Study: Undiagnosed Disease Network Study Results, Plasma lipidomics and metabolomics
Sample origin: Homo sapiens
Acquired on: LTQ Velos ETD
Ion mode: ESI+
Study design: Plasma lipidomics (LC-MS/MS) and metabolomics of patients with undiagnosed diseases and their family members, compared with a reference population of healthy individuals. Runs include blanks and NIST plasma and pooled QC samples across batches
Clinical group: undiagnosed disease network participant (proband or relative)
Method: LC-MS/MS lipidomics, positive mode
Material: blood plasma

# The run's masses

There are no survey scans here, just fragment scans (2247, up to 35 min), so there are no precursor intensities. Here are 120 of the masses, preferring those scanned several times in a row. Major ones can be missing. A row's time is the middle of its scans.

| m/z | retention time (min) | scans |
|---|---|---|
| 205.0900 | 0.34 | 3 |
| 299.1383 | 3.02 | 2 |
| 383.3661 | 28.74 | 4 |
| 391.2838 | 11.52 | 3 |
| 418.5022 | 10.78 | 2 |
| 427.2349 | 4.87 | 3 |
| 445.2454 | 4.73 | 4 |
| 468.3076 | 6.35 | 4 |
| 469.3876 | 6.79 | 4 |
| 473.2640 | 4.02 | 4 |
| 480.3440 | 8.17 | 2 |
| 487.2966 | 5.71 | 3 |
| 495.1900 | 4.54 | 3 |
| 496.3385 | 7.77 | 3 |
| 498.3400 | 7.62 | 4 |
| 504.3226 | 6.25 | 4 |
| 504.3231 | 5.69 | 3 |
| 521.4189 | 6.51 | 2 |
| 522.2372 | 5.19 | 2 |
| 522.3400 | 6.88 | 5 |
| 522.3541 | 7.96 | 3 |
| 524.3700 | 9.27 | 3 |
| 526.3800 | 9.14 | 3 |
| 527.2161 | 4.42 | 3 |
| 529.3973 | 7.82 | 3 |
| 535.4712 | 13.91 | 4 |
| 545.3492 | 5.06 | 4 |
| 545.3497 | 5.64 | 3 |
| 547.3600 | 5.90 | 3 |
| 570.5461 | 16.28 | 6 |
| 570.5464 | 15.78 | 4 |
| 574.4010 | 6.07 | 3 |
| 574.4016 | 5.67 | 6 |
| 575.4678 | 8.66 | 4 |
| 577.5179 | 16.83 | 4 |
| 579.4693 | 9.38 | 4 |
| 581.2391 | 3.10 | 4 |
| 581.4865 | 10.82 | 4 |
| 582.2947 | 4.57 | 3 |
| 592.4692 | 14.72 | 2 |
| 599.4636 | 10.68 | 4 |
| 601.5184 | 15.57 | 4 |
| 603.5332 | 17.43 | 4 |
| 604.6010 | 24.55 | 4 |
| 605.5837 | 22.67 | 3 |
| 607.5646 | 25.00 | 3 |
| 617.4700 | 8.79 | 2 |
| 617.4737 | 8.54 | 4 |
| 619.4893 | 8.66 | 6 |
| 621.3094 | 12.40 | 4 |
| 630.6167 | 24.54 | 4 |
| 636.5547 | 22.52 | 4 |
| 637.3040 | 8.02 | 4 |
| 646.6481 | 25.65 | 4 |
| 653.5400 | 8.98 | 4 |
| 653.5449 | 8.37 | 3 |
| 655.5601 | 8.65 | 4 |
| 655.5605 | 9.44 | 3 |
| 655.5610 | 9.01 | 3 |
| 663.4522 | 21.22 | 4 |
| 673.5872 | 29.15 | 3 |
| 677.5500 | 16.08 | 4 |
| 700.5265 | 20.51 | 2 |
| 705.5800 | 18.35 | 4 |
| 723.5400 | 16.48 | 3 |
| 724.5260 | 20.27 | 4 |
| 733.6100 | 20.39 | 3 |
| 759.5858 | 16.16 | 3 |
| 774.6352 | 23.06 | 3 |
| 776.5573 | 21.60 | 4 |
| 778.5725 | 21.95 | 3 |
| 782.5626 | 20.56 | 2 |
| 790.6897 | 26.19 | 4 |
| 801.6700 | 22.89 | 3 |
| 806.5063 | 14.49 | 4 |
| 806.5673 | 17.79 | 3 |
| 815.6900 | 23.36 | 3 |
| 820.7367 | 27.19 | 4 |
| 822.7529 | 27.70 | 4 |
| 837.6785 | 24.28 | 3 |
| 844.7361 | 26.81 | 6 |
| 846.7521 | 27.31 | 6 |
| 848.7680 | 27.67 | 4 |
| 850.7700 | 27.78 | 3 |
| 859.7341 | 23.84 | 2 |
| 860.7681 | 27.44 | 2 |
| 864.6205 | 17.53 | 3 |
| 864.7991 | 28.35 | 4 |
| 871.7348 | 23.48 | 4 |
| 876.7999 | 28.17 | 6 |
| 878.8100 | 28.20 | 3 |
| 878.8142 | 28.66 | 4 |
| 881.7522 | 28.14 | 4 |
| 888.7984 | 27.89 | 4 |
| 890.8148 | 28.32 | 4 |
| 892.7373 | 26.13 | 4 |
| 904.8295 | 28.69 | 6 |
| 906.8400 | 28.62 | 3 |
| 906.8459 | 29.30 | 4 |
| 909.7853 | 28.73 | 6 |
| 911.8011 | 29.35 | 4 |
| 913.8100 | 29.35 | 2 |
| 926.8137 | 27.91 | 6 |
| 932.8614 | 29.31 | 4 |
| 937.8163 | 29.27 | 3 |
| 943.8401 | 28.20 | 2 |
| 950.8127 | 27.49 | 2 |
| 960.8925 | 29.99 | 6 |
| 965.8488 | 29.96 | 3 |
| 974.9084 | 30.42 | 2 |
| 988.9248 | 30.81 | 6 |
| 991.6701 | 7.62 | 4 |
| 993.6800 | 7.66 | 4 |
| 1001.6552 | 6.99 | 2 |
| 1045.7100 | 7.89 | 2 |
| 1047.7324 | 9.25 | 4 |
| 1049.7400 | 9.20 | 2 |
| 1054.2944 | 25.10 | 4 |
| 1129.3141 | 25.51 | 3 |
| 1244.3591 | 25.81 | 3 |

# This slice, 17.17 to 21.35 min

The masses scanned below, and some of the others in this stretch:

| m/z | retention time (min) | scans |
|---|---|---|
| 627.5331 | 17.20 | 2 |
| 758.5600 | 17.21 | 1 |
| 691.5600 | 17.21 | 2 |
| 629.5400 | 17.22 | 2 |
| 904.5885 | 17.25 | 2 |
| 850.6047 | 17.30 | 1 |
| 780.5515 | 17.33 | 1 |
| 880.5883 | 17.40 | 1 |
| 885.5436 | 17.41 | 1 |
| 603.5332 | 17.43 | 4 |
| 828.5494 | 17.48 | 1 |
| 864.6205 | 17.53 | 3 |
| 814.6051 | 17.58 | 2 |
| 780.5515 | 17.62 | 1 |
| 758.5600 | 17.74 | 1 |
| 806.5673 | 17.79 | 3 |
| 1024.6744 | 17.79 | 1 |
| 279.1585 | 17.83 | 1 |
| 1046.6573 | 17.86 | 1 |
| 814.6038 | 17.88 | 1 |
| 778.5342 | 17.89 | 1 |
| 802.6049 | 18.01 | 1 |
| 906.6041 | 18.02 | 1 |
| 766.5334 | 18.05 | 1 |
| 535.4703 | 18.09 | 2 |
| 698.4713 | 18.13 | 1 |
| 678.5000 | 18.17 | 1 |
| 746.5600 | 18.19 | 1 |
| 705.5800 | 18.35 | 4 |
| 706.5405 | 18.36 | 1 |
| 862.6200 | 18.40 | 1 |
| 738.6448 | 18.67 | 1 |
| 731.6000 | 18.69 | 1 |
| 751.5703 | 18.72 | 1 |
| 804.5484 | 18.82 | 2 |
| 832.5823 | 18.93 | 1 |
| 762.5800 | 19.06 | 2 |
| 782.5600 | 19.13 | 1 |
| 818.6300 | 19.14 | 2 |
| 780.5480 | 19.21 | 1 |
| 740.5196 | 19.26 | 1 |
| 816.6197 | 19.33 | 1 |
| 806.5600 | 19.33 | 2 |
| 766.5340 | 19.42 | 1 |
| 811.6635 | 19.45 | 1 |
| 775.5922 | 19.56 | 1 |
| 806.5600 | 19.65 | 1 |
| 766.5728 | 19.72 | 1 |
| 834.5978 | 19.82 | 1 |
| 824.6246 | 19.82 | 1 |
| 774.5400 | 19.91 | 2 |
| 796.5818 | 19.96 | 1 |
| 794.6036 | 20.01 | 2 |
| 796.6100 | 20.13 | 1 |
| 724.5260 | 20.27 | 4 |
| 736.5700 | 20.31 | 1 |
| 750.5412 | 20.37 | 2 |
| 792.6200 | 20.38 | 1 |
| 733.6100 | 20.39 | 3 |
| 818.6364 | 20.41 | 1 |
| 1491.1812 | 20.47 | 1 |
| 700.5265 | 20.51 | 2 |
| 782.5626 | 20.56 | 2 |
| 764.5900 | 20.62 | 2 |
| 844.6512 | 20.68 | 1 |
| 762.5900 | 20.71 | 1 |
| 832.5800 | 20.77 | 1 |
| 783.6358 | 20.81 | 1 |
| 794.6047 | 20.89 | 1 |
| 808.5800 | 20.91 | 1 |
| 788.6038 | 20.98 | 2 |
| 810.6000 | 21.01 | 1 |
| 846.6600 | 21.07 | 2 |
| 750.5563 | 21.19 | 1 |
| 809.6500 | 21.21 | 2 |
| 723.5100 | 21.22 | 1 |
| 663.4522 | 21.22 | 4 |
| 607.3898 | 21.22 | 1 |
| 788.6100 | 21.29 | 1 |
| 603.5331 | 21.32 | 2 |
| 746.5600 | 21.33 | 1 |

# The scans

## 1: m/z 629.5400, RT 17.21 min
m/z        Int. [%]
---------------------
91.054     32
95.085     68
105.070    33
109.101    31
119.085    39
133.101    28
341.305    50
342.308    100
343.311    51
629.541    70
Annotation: Tentative composition C41H71O4+. The selected precursor is its M+2 isotope peak. (p = 0.82)

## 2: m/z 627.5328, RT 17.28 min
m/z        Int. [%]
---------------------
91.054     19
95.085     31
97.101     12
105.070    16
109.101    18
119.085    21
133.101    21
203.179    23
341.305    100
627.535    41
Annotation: Tentative composition C41H71O4+.
Peak assignments: 627.535 = precursor; 341.305 = C21H41O3+; 203.179 = C15H23+; 133.101 = C10H13+; 119.085 = C9H11+; 109.101 = C8H13+; 105.070 = C8H9+; 97.101 = C7H13+; 95.085 = C7H11+; 91.054 = C7H7+

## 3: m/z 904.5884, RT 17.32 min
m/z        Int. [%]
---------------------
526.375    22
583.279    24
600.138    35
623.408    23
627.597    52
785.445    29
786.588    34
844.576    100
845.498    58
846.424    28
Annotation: Tentative composition C47H87NO13P+.

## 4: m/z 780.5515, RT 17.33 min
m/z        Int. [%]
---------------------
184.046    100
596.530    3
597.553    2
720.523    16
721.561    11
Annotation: Tentative composition C44H79NO8P+. This scan alone may not settle the call.

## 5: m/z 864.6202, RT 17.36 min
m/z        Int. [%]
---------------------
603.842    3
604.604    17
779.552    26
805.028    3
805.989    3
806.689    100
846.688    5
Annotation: Tentative composition C46H90NO11S+. Some main peaks are unassigned, so the spectrum may be mixed.

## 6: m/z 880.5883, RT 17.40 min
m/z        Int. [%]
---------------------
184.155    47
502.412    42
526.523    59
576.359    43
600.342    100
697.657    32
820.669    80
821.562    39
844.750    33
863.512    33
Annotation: Tentative composition C45H87NO13P+. This scan alone may not settle the call. Some main peaks are unassigned, so the spectrum may be mixed.

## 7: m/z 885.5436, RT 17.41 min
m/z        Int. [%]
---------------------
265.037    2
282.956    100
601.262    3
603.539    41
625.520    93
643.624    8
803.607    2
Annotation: Tentative composition C45H83NaO13P+.

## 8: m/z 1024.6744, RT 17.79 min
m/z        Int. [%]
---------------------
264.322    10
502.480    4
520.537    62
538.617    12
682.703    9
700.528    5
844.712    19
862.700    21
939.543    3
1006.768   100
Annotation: Tentative composition C52H98NO18+. This scan alone may not settle the call. Some main peaks are unassigned, so the spectrum may be mixed.

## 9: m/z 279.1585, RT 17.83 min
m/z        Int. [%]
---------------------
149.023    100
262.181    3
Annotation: Ion C16H23O4+, likely [M+H]+ of C16H22O4; structure open. (p = 0.89).
Ranked candidates for C16H22O4 [M+H]+: Diisobutyl phthalate, CC(C)COC(=O)c1ccccc1C(=O)OCC(C)C, p=0.29; Dibutyl phthalate, CCCCOC(=O)c1ccccc1C(=O)OCCCC, p=0.09; Octyl hydrogen phthalate, CCCCCCCCOC(=O)c1ccccc1C(=O)O, p=0.07; something else, p=0.55
Peak assignments: 149.023 = C8H5O3+

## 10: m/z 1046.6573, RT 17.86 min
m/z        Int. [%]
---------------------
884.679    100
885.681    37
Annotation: Ion C52H97NNaO18+, likely [M+Na]+ of C52H97NO18; structure open. This scan alone may not settle the call. (p = 0.77).
Ranked candidates for C52H97NO18 [M+Na]+: CCCCCCCCCCCCCC=CC(O)C(COC1OC(CO)C(OC2OC(CO)C(OC3OC(CO)C(O)C(O)C3O)C(O)C2O)C(O)C1O)NC(=O)CCCCCCCCCCCCCCC, p=0.08; iGb3Cer d18:1/16:0, CCCCCCCCCCCCCC=CC(O)C(COC1OC(CO)C(OC2OC(CO)C(O)C(OC3OC(CO)C(O)C(O)C3O)C2O)C(O)C1O)NC(=O)CCCCCCCCCCCCCCC, p=0.05; something else, p=0.87

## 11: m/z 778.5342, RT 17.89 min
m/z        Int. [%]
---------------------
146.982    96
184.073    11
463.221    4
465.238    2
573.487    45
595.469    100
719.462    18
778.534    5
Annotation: Tentative composition C42H78NNaO8P+. (p = 0.51).
Peak assignments: 778.534 = precursor; 719.462 = C39H69NaO8P+ (C3H9N lost); 463.221 = C23H37NaO6P+; 146.982 = C2H5NaO4P+

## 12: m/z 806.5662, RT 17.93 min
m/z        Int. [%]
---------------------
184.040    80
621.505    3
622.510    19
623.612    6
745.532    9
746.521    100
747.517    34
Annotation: Ion C46H81NO8P+, likely [M+H]+ of C46H80NO8P; structure open. (p = 0.80).
Peak assignments: 747.517 = C43H74NO7P+•; 746.521 = C44H75O7P+•; 623.612 = C44H79O+; 184.040 = C11H6NO2+

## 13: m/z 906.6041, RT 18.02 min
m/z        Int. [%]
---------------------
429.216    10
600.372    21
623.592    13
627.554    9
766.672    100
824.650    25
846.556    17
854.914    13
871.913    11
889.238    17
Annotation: Tentative composition C47H89NO13P+. Some main peaks are unassigned, so the spectrum may be mixed.

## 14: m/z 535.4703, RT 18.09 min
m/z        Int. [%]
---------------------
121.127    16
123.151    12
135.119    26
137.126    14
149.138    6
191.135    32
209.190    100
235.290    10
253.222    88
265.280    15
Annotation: Tentative composition C34H63O4+.

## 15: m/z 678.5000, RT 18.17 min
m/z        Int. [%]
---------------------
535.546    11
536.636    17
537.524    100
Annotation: Tentative composition C44H69ClNO2+. This scan alone may not settle the call.

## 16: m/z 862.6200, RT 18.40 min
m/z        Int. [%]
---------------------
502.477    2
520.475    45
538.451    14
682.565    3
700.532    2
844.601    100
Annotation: Tentative composition C46H88NO13+. This scan alone may not settle the call.

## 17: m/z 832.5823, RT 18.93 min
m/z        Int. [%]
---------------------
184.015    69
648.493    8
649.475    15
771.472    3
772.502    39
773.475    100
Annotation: Tentative composition C48H83NO8P+. This scan alone may not settle the call.

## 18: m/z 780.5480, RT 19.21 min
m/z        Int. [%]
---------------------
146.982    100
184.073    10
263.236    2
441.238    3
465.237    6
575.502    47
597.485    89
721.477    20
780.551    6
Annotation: Ion C42H80NNaO8P+, likely [M+Na]+ of C42H80NO8P; structure open. (p = 0.83).
Peak assignments: 780.551 = precursor; 721.477 = C39H71NaO8P+ (C3H9N lost); 465.237 = C23H39NaO6P+; 146.982 = C2H5NaO4P+

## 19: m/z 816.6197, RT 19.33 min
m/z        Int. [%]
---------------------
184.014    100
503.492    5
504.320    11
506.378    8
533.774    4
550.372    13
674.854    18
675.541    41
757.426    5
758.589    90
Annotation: Tentative composition C44H87N3O8P+. Another ion of the same compound would help confirm this. (p = 0.56).
Peak assignments: 675.541 = C37H76N2O6P+; 503.492 = C33H63N2O+

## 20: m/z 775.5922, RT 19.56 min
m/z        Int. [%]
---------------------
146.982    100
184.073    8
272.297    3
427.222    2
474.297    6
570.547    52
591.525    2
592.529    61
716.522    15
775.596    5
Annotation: Tentative composition C42H84N2O8P+. This scan alone may not settle the call. (p = 0.77).
Peak assignments: 775.596 = precursor; 716.522 = C39H75NO8P+ (C3H9N lost); 592.529 = C37H70NO4+; 570.547 = C35H72NO4+; 474.297 = C24H45NO6P+; 184.073 = C5H15NO4P+

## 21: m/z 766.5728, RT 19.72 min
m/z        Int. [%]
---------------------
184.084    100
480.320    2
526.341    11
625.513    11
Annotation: Tentative composition C44H81NO7P+. Some main peaks are unassigned, so the spectrum may be mixed.

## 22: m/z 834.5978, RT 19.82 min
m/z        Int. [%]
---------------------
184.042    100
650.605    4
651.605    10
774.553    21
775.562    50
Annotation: Tentative composition C48H85NO8P+. This scan alone may not settle the call.

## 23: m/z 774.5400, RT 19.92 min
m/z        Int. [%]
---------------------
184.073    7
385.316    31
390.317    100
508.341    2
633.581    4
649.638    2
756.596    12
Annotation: Tentative composition C45H77NO7P+. This scan alone may not settle the call.

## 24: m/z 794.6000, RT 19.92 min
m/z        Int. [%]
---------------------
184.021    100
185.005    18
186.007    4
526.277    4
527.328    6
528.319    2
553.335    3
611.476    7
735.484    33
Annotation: Tentative composition C46H85NO7P+. This scan alone may not settle the call. Some main peaks are unassigned, so the spectrum may be mixed.

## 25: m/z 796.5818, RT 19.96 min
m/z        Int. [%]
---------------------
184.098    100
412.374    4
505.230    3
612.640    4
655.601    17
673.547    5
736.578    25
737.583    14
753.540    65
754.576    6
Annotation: Tentative composition C45H83NO8P+. (p = 0.79). Class: Glycerophospholipids. This scan alone may not settle the call.
Peak assignments: 754.576 = C43H81NO7P+ (C2H2O lost); 753.540 = C43H78O8P+ (C2H5N lost); 737.583 = C44H82O6P+ (CHNO2 lost); 736.578 = C44H81O6P+•; 655.601 = C44H79O3+

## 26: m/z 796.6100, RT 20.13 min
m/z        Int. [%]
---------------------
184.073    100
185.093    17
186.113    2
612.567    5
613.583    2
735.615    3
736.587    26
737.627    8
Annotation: A weak lead: PC O-38:5, C46H84NO7P, [M+H]+. The selected precursor is its M+2 isotope peak. (p = 0.54)

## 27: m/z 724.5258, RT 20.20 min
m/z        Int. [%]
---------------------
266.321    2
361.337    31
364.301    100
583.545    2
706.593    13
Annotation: Tentative composition C41H75NO7P+. This scan alone may not settle the call.

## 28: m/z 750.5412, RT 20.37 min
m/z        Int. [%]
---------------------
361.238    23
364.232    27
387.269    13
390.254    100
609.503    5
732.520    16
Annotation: Ion formula C43H77NO7P+; adduct and structure open. This scan alone may not settle the call. (p = 0.92).
Peak assignments: 387.269 = C28H35O+; 361.238 = C22H33O4+

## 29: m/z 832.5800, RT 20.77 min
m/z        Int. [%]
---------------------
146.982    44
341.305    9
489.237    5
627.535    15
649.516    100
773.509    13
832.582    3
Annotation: A weak lead: PC 38:4, C46H84NO8P, [M+Na]+. (p = 0.50).
Peak assignments: 832.582 = precursor; 773.509 = C43H75NaO8P+ (C3H9N lost); 627.535 = C41H71O4+; 489.237 = C25H39NaO6P+; 341.305 = C21H41O3+; 146.982 = C2H5NaO4P+

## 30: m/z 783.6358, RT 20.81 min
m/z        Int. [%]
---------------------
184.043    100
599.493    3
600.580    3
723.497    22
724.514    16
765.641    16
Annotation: Likely the lipid SM 40:3;O2 (C45H87N2O6P, [M+H]+). This scan alone may not settle the call. (p = 0.76)

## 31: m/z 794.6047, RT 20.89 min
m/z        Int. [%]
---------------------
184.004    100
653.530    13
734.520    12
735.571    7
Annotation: Tentative composition C46H85NO7P+. (p = 0.53)

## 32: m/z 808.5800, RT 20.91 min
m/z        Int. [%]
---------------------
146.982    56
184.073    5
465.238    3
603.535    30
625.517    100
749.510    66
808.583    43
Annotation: Tentative composition C44H84NNaO8P+. (p = 0.64). Class: Glycerophospholipids.
Peak assignments: 808.583 = precursor; 749.510 = C41H75NaO8P+ (C3H9N lost); 603.535 = C39H71O4+; 146.982 = C2H5NaO4P+

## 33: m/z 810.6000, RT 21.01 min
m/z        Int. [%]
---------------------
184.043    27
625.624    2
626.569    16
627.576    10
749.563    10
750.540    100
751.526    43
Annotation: Likely the lipid PC 38:4 (C46H84NO8P, [M+H]+). This scan alone may not settle the call. (p = 0.78).
Peak assignments: 751.526 = C43H76O8P+ (C3H9N lost); 750.540 = C43H77NO7P+ (C3H8O lost); 626.569 = C38H76NO5+

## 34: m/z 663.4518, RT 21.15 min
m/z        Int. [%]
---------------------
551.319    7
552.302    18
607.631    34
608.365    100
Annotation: Ion formula C42H64O4P+; adduct and structure open. This scan alone may not settle the call. Some main peaks are unassigned, so the spectrum may be mixed.

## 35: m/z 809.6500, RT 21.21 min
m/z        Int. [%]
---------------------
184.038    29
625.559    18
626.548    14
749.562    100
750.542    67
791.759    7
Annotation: Tentative composition C47H90N2O6P+. This scan alone may not settle the call. Some main peaks are unassigned, so the spectrum may be mixed.

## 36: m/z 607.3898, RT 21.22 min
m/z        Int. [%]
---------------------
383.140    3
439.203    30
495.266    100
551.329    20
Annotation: Ion C38H56O4P+, likely [M+H]+ of C38H55O4P; structure open. (p = 0.88).
Ranked candidates for C38H55O4P [M+H]+: CC(C)(C)c1ccc(OP(=O)(Oc2ccc(C(C)(C)C)cc2C(C)(C)C)Oc2ccc(C(C)(C)C)cc2C(C)(C)C)cc1 (in silico), p=0.16; (2-tert-butylphenyl) bis(2,4-ditert-butylphenyl) phosphate, CC(C)(C)c1ccc(OP(=O)(Oc2ccccc2C(C)(C)C)Oc2ccc(C(C)(C)C)cc2C(C)(C)C)c(C(C)(C)C)c1, p=0.04; something else, p=0.80
Peak assignments: 551.329 = C34H48O4P+ (C4H8 lost); 495.266 = C30H40O4P+; 439.203 = C26H32O4P+

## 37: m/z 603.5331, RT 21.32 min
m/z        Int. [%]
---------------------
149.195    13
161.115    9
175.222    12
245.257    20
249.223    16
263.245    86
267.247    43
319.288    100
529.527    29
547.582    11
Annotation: Tentative composition C39H71O4+. This scan alone may not settle the call. Some main peaks are unassigned, so the spectrum may be mixed.

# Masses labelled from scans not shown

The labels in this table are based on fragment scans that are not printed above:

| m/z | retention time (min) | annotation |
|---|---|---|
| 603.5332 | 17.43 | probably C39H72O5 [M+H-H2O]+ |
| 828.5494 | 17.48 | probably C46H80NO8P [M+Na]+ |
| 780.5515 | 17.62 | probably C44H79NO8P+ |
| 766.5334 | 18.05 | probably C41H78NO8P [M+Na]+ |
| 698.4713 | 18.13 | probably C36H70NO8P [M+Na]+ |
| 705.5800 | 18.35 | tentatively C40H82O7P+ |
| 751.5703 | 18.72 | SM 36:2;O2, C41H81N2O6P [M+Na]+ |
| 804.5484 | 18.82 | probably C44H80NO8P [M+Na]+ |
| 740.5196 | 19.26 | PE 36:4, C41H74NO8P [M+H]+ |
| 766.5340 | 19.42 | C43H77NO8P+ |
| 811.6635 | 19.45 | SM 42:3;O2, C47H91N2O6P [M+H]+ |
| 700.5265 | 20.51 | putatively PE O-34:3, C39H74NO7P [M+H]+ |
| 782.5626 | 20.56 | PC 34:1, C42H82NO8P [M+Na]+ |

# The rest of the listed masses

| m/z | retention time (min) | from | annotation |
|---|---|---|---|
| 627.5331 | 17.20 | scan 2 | tentatively C41H71O4+ |
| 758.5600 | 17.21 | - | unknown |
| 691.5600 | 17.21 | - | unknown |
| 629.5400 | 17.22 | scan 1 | perhaps an isotope peak of C41H71O4+ |
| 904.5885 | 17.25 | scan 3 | tentatively C47H87NO13P+ |
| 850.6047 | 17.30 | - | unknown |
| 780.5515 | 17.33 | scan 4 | tentatively C44H79NO8P+ |
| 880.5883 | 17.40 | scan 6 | tentatively C45H87NO13P+ (the spectrum may be mixed) |
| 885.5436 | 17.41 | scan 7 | tentatively C45H83NaO13P+ |
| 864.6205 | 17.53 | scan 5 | tentatively C46H90NO11S+ (the spectrum may be mixed) |
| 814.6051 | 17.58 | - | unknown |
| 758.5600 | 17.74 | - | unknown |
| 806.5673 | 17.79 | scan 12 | probably C46H80NO8P [M+H]+ |
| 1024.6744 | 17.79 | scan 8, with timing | probably [M+H]+ of the molecule that gives 1046.6573 (C52H97NO18) |
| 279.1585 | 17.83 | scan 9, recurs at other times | probably C16H22O4 [M+H]+ (perhaps background, or a peak's tail) |
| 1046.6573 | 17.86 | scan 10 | probably C52H97NO18 [M+Na]+ |
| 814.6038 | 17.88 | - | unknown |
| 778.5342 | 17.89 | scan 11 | tentatively C42H78NNaO8P+ |
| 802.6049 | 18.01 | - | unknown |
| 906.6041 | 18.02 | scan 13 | tentatively C47H89NO13P+ (the spectrum may be mixed) |
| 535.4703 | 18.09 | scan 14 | tentatively C34H63O4+ |
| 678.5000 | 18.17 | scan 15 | tentatively C44H69ClNO2+ |
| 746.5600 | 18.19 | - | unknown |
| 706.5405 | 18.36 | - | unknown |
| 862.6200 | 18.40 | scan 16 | tentatively C46H88NO13+ |
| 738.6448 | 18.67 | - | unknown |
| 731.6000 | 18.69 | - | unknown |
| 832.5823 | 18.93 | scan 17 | tentatively C48H83NO8P+ |
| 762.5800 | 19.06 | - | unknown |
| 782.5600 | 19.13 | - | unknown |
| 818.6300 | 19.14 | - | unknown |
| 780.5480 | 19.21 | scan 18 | probably C42H80NO8P [M+Na]+ |
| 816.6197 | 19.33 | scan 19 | tentatively C44H87N3O8P+ |
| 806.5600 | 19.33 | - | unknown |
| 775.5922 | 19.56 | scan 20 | tentatively C42H84N2O8P+ |
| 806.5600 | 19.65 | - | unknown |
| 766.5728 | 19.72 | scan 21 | tentatively C44H81NO7P+ (the spectrum may be mixed) |
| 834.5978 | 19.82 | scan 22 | tentatively C48H85NO8P+ |
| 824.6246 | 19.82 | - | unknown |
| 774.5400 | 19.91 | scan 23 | tentatively C45H77NO7P+ |
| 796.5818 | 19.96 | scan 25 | tentatively C45H83NO8P+ |
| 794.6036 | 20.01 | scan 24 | tentatively C46H85NO7P+ (the spectrum may be mixed) |
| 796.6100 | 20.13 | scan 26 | perhaps an isotope peak of C46H85NO7P+ |
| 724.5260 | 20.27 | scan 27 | tentatively C41H75NO7P+ |
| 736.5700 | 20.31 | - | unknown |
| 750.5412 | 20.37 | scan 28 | probably C43H77NO7P+ |
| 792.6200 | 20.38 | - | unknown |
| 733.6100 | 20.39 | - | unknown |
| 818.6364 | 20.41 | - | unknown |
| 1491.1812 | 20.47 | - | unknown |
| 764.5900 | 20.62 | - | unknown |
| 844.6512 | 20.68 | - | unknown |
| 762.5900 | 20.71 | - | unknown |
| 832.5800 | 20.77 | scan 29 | tentatively PC 38:4, C46H84NO8P [M+Na]+ |
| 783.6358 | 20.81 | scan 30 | likely SM 40:3;O2, C45H87N2O6P [M+H]+ |
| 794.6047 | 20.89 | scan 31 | tentatively C46H85NO7P+ |
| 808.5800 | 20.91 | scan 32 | tentatively C44H84NNaO8P+ |
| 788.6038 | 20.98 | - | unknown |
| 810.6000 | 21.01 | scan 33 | likely PC 38:4, C46H84NO8P [M+H]+ |
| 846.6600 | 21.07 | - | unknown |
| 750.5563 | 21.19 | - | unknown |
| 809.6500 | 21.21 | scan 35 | tentatively C47H90N2O6P+ (the spectrum may be mixed) |
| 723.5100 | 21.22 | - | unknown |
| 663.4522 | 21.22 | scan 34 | probably C42H64O4P+ (the spectrum may be mixed) |
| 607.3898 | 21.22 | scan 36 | probably C38H55O4P [M+H]+ |
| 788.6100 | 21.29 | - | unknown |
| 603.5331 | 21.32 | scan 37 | tentatively C39H71O4+ (the spectrum may be mixed) |
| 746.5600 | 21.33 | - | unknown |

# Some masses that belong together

- At 17.86 min, 2 masses probably come from one molecule, C52H97NO18: 1046.6573 [M+Na]+ and 1024.6744 [M+H]+.